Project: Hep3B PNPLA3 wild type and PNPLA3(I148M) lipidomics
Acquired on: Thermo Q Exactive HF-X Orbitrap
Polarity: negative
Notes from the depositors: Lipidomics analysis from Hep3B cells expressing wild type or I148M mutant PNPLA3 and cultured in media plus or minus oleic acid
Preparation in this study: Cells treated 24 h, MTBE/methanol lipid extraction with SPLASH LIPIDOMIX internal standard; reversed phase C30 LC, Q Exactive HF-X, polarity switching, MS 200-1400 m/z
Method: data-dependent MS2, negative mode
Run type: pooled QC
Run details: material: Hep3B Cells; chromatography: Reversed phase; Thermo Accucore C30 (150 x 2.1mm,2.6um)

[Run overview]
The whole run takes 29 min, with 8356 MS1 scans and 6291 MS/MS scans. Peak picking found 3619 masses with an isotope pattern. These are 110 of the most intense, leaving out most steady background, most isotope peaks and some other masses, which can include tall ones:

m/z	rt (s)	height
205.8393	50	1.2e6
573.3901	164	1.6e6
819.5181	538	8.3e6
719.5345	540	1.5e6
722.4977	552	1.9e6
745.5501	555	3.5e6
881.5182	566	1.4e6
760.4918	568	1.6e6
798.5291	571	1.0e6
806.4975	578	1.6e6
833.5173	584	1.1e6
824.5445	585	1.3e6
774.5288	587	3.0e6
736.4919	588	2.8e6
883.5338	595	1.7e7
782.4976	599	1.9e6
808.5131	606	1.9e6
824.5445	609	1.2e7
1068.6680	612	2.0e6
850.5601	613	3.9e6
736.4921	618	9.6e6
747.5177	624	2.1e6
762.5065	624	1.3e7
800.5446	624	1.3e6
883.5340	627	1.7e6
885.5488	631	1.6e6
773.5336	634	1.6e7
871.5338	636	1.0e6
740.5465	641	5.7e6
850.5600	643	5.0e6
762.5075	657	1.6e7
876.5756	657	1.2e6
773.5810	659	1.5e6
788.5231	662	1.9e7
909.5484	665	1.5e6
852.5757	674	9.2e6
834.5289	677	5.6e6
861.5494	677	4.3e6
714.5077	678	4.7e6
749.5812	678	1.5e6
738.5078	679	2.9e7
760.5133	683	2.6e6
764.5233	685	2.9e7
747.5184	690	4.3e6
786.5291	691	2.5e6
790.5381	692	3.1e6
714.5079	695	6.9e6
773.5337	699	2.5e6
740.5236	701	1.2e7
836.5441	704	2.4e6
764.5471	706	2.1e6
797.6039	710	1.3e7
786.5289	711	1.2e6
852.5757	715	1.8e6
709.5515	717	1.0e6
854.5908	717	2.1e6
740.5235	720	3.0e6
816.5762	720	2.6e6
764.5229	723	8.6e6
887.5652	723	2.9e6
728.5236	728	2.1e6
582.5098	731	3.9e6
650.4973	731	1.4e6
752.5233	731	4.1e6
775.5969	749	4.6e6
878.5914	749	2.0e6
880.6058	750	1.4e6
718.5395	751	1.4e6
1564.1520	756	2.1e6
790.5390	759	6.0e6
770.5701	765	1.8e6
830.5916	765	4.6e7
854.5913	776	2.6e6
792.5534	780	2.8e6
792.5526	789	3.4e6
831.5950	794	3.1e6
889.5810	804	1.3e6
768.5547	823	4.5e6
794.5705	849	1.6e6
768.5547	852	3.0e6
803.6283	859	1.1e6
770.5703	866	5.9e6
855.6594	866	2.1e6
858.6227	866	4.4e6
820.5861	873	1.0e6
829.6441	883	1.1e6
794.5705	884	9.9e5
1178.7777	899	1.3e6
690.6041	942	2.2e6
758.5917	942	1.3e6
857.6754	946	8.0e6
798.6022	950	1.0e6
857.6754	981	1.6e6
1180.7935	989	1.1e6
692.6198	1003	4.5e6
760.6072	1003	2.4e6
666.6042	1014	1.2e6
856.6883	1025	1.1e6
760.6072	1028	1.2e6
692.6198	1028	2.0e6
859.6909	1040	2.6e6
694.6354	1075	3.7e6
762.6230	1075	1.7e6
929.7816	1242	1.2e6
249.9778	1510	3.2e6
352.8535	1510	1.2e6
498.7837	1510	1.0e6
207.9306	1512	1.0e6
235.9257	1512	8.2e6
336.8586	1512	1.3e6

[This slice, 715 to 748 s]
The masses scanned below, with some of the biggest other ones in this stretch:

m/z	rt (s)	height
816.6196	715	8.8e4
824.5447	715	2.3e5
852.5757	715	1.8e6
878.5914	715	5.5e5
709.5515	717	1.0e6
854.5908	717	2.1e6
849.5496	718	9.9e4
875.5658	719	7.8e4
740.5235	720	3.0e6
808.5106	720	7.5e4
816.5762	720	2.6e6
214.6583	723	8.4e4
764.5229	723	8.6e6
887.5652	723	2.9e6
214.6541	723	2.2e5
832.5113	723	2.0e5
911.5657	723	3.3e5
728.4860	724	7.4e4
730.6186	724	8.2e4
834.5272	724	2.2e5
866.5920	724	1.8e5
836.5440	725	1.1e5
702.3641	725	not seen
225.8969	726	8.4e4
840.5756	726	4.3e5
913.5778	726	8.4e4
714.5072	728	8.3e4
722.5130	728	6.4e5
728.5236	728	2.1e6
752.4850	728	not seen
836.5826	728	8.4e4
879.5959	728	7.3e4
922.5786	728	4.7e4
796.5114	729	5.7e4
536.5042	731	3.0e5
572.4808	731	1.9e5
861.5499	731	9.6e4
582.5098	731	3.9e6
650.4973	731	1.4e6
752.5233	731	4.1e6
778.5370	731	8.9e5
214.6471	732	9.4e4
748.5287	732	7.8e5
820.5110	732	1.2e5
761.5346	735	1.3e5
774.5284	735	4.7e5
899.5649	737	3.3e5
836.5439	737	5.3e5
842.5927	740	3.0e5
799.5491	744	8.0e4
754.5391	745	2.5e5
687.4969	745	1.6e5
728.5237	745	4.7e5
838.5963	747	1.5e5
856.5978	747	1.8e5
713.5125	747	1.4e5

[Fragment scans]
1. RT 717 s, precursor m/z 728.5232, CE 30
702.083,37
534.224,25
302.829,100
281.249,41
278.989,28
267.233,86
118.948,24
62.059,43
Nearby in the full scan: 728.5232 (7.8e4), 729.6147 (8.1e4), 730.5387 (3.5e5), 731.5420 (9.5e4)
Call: Ion formula probably C40H75NO8P-. Much of the strong signal is not assigned to this ion.

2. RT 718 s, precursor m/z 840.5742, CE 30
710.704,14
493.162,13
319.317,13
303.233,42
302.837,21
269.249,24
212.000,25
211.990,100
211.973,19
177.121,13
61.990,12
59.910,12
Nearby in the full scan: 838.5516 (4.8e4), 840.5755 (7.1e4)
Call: Ion formula probably C46H83NO10P-. A better scan would help confirm this. Confidence 0.77.
Assigned peaks:
- 303.233: C20H31O2-
- 269.249: C17H33O2-

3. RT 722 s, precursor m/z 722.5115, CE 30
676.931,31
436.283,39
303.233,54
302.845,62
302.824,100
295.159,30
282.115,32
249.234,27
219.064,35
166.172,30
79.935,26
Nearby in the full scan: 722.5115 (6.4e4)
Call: Ion formula probably C41H73NO7P-. A better scan would help confirm this.

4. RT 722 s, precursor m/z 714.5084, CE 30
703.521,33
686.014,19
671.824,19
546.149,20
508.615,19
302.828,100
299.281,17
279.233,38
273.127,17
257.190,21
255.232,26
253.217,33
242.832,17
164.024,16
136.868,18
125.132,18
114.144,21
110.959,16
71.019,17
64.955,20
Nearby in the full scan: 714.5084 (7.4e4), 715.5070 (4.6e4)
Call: Composition C39H73NO8P-; not identified further. A better scan would help confirm this. Much of the strong signal is not assigned to this ion.

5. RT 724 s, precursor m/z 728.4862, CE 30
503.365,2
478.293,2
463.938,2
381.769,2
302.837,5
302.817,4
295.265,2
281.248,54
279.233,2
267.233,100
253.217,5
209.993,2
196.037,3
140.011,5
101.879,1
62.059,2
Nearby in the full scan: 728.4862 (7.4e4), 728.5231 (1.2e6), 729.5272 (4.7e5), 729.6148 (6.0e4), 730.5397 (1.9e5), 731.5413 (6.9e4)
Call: Candidate ion formulas, none certain: C39H71NO9P-, score 0.73. The first would be C39H72NO9P as [M-H]-. If C39H71NO9P-: assigned ions: 281.248 C18H33O2-, 267.233 C17H31O2-, 253.217 C16H29O2-, 140.011 C2H7NO4P-. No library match. The spectrum may be mixed.

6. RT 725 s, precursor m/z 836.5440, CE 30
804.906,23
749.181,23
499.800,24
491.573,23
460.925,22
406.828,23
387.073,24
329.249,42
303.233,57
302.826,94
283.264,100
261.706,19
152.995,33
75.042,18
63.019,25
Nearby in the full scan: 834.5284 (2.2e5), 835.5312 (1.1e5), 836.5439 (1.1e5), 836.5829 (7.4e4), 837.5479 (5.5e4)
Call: Tentatively the lipid PS 40:5 (C46H80NO10P, [M-H]-).

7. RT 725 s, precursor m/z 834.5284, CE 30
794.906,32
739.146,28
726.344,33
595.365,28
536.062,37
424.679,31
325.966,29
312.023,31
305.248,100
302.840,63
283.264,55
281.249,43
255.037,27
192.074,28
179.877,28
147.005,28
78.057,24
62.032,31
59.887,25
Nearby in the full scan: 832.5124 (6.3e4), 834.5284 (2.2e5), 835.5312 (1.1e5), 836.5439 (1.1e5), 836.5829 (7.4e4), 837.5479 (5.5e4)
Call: Ion formula probably C46H77NO10P-. Much of the strong signal is not assigned to this ion.

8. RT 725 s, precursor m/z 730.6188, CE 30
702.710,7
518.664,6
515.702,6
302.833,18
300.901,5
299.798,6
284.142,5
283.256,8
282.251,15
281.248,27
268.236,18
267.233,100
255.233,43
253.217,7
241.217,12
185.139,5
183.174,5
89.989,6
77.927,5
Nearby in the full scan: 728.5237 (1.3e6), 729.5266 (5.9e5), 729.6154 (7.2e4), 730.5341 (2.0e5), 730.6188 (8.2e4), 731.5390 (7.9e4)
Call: Candidate ion formulas, none certain: C42H84NO8-, score 0.60. If C42H84NO8-: fragment formulas: 281.248 C18H33O2-, 267.233 C17H31O2-, 255.233 C16H31O2-, 253.217 C16H29O2-, 241.217 C15H29O2-. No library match. The spectrum may be mixed.

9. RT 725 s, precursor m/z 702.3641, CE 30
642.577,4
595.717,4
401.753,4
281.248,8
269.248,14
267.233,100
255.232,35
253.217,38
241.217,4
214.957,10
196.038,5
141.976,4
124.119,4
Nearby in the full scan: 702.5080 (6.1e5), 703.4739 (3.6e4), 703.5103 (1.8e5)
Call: Candidate ion formulas, none certain: C41H52NO9-, score 0.82. The first would be C41H53NO9 as [M-H]-. If C41H52NO9-: assigned product ions: 281.248 C18H33O2-, 269.248 C17H33O2-, 267.233 C17H31O2-, 255.232 C16H31O2-, 253.217 C16H29O2-, 241.217 C15H29O2-. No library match.

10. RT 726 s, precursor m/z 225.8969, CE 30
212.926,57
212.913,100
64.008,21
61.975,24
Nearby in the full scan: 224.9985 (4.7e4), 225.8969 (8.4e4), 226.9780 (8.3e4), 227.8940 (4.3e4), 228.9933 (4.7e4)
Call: Reads as inorganic or metal-containing ion. Confidence 0.65.

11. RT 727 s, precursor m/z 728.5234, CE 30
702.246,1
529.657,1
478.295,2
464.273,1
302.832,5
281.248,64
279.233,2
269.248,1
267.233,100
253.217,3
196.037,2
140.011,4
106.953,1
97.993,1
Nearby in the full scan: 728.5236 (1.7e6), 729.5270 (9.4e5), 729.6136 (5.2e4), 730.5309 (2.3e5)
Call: Level 3: PE 17:1_18:1 | C40H76NO8P | [M-H]-. Chain lengths come from the fragments; sn-positions and double-bond positions are open.
Assigned peaks:
- 281.248: C18H33O2-
- 267.233: C17H31O2-
- 140.011: C2H7NO4P-

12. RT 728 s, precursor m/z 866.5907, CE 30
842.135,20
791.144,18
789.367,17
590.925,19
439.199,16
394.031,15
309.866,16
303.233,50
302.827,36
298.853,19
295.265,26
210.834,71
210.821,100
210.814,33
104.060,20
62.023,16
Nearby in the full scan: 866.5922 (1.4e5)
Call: Ion formula probably C48H85NO10P-. Much of the strong signal is not assigned to this ion.

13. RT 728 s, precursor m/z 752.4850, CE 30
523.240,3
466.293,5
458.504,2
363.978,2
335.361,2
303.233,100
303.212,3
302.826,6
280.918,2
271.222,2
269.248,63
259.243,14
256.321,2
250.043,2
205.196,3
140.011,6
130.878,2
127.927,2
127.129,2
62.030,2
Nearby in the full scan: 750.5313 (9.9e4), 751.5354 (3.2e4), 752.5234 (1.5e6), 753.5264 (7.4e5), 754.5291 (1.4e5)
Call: Candidate ion formulas, none certain: C41H71NO9P-, score 0.43. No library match.

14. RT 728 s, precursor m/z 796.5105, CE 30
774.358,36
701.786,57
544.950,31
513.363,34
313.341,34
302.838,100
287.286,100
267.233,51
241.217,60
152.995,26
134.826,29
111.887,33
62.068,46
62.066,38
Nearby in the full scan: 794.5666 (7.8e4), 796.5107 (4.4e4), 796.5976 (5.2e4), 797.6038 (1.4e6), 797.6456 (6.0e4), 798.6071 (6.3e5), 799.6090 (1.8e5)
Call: Elutes with scan 11, and the two masses fit one molecule, C40H76NO8P, as [M-H]- there and [M-H+HCOONa]- here. The ion is then C41H76NNaO10P-.

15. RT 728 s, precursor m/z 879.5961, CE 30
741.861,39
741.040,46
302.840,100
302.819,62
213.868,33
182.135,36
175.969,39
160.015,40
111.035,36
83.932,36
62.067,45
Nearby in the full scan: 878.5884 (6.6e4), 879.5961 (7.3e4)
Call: Ion formula probably C49H85NO10P-. The selected precursor is its M+1 isotope peak.

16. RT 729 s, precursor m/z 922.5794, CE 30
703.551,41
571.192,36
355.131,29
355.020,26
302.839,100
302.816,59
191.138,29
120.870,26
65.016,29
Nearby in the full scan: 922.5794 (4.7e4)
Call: Ion formula probably C48H86NNaO12P-. This ion alone may not settle the call. Much of the strong signal is not assigned to this ion.

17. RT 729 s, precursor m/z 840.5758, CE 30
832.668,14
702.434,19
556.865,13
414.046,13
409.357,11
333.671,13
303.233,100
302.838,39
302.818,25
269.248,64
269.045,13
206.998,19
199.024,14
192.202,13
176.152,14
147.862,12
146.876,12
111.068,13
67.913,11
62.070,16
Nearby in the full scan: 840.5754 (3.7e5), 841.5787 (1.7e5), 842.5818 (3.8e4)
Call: Ion formula probably C46H83NO10P-.

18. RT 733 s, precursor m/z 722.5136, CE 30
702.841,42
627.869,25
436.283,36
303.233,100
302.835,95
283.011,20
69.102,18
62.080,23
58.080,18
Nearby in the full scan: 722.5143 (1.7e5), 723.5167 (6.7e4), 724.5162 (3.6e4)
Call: C41H73NO7P-; most likely C41H74NO7P as [M-H]-. No structure assigned. Much of the strong signal is not assigned to this ion.

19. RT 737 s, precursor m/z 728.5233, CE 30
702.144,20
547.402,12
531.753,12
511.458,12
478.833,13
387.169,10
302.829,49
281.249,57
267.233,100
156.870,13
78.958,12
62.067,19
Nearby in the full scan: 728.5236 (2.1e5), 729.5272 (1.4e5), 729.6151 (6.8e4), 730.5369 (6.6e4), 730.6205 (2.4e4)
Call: C40H75NO8P-; most likely C40H76NO8P as [M-H]-. No structure assigned.

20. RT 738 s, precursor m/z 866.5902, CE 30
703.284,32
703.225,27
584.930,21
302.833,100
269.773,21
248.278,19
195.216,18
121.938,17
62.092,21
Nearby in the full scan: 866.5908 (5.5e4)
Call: Ion formula probably C48H85NO10P-. A better scan would help confirm this. Much of the strong signal is not assigned to this ion.

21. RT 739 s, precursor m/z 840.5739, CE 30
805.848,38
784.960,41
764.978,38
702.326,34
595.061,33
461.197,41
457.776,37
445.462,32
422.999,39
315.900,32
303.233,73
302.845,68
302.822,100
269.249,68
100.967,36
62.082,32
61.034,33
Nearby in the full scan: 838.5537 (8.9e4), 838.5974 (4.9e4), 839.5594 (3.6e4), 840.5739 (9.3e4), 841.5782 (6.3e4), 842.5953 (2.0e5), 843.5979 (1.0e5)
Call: Ion formula probably C46H83NO10P-. A better scan would help confirm this. Much of the strong signal is not assigned to this ion.

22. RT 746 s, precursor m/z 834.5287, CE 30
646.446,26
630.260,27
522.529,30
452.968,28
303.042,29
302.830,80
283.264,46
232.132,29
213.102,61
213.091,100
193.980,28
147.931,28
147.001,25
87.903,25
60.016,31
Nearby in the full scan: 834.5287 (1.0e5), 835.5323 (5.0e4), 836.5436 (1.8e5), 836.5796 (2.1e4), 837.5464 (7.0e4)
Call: Ion formula probably C46H77NO10P-.

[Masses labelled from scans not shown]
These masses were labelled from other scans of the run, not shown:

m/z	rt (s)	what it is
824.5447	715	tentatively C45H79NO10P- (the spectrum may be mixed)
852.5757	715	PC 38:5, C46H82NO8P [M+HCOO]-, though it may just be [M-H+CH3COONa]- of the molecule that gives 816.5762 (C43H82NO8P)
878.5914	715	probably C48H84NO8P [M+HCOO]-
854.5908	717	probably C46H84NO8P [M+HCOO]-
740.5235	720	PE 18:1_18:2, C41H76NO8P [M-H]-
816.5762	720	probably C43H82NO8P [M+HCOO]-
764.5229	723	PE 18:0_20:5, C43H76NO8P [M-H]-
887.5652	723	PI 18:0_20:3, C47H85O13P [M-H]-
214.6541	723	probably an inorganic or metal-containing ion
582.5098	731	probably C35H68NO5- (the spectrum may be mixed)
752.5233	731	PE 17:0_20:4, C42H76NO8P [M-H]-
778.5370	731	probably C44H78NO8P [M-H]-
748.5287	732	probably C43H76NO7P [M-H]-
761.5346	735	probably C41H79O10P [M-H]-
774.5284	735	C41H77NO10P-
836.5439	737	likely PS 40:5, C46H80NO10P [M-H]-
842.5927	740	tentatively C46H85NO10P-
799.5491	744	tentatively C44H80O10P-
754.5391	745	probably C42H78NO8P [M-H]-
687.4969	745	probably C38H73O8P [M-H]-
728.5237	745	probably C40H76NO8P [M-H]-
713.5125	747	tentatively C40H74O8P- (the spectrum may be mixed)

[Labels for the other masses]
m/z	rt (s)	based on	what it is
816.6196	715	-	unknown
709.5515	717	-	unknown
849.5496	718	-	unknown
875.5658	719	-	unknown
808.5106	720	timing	probably [M-H+HCOONa]- of the molecule that gives 740.5235 (PE 18:1_18:2)
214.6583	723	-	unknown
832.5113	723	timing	probably [M-H+HCOONa]- of the molecule that gives 764.5229 (PE 18:0_20:5)
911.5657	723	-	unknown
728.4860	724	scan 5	unknown
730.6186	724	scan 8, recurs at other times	unknown (perhaps background, or a peak's tail)
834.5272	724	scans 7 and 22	tentatively C46H77NO10P- (the spectrum may be mixed)
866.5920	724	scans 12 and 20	tentatively C48H85NO10P- (the spectrum may be mixed)
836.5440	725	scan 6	tentatively PS 40:5, C46H80NO10P [M-H]-
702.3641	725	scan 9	unknown
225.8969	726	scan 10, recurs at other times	probably an inorganic or metal-containing ion (perhaps background, or a peak's tail)
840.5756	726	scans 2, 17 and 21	tentatively C46H83NO10P-
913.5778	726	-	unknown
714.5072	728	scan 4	probably C39H73NO8P- (the spectrum may be mixed)
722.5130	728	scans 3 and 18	probably C41H74NO7P [M-H]- (the spectrum may be mixed)
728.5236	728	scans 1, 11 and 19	PE 17:1_18:1, C40H76NO8P [M-H]-
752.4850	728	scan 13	unknown
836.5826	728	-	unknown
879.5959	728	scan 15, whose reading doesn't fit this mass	unknown
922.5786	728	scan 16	tentatively C48H86NNaO12P- (the spectrum may be mixed)
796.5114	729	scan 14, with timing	probably [M-H+HCOONa]- of the molecule that gives 728.5236 (PE 17:1_18:1)
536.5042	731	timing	probably [M-H]- of the molecule that gives 582.5098 (C34H67NO3)
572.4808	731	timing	probably [M+Cl]- of the molecule that gives 582.5098 (C34H67NO3)
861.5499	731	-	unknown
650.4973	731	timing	probably [M+HCOO+HCOONa]- of the molecule that gives 582.5098 (C34H67NO3)
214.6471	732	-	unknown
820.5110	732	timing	probably [M-H+HCOONa]- of the molecule that gives 752.5233 (PE 17:0_20:4)
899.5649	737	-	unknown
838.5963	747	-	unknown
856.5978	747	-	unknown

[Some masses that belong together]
- At 720 s, 2 masses probably come from one molecule, PE 18:1_18:2 (C41H76NO8P): 740.5235 [M-H]- and 808.5106 [M-H+HCOONa]-.
- At 723 s, 2 masses probably come from one molecule, PE 18:0_20:5 (C43H76NO8P): 764.5229 [M-H]- and 832.5113 [M-H+HCOONa]-.
- At 728 s, 2 masses probably come from one molecule, PE 17:1_18:1 (C40H76NO8P): 728.5236 [M-H]- and 796.5114 [M-H+HCOONa]-.
- At 731 s, 2 masses probably come from one molecule, PE 17:0_20:4 (C42H76NO8P): 752.5233 [M-H]- and 820.5110 [M-H+HCOONa]-.
- At 731 s, 4 masses probably come from one molecule, C34H67NO3: 582.5098 [M+HCOO]-, 536.5042 [M-H]-, 572.4808 [M+Cl]- and 650.4973 [M+HCOO+HCOONa]-.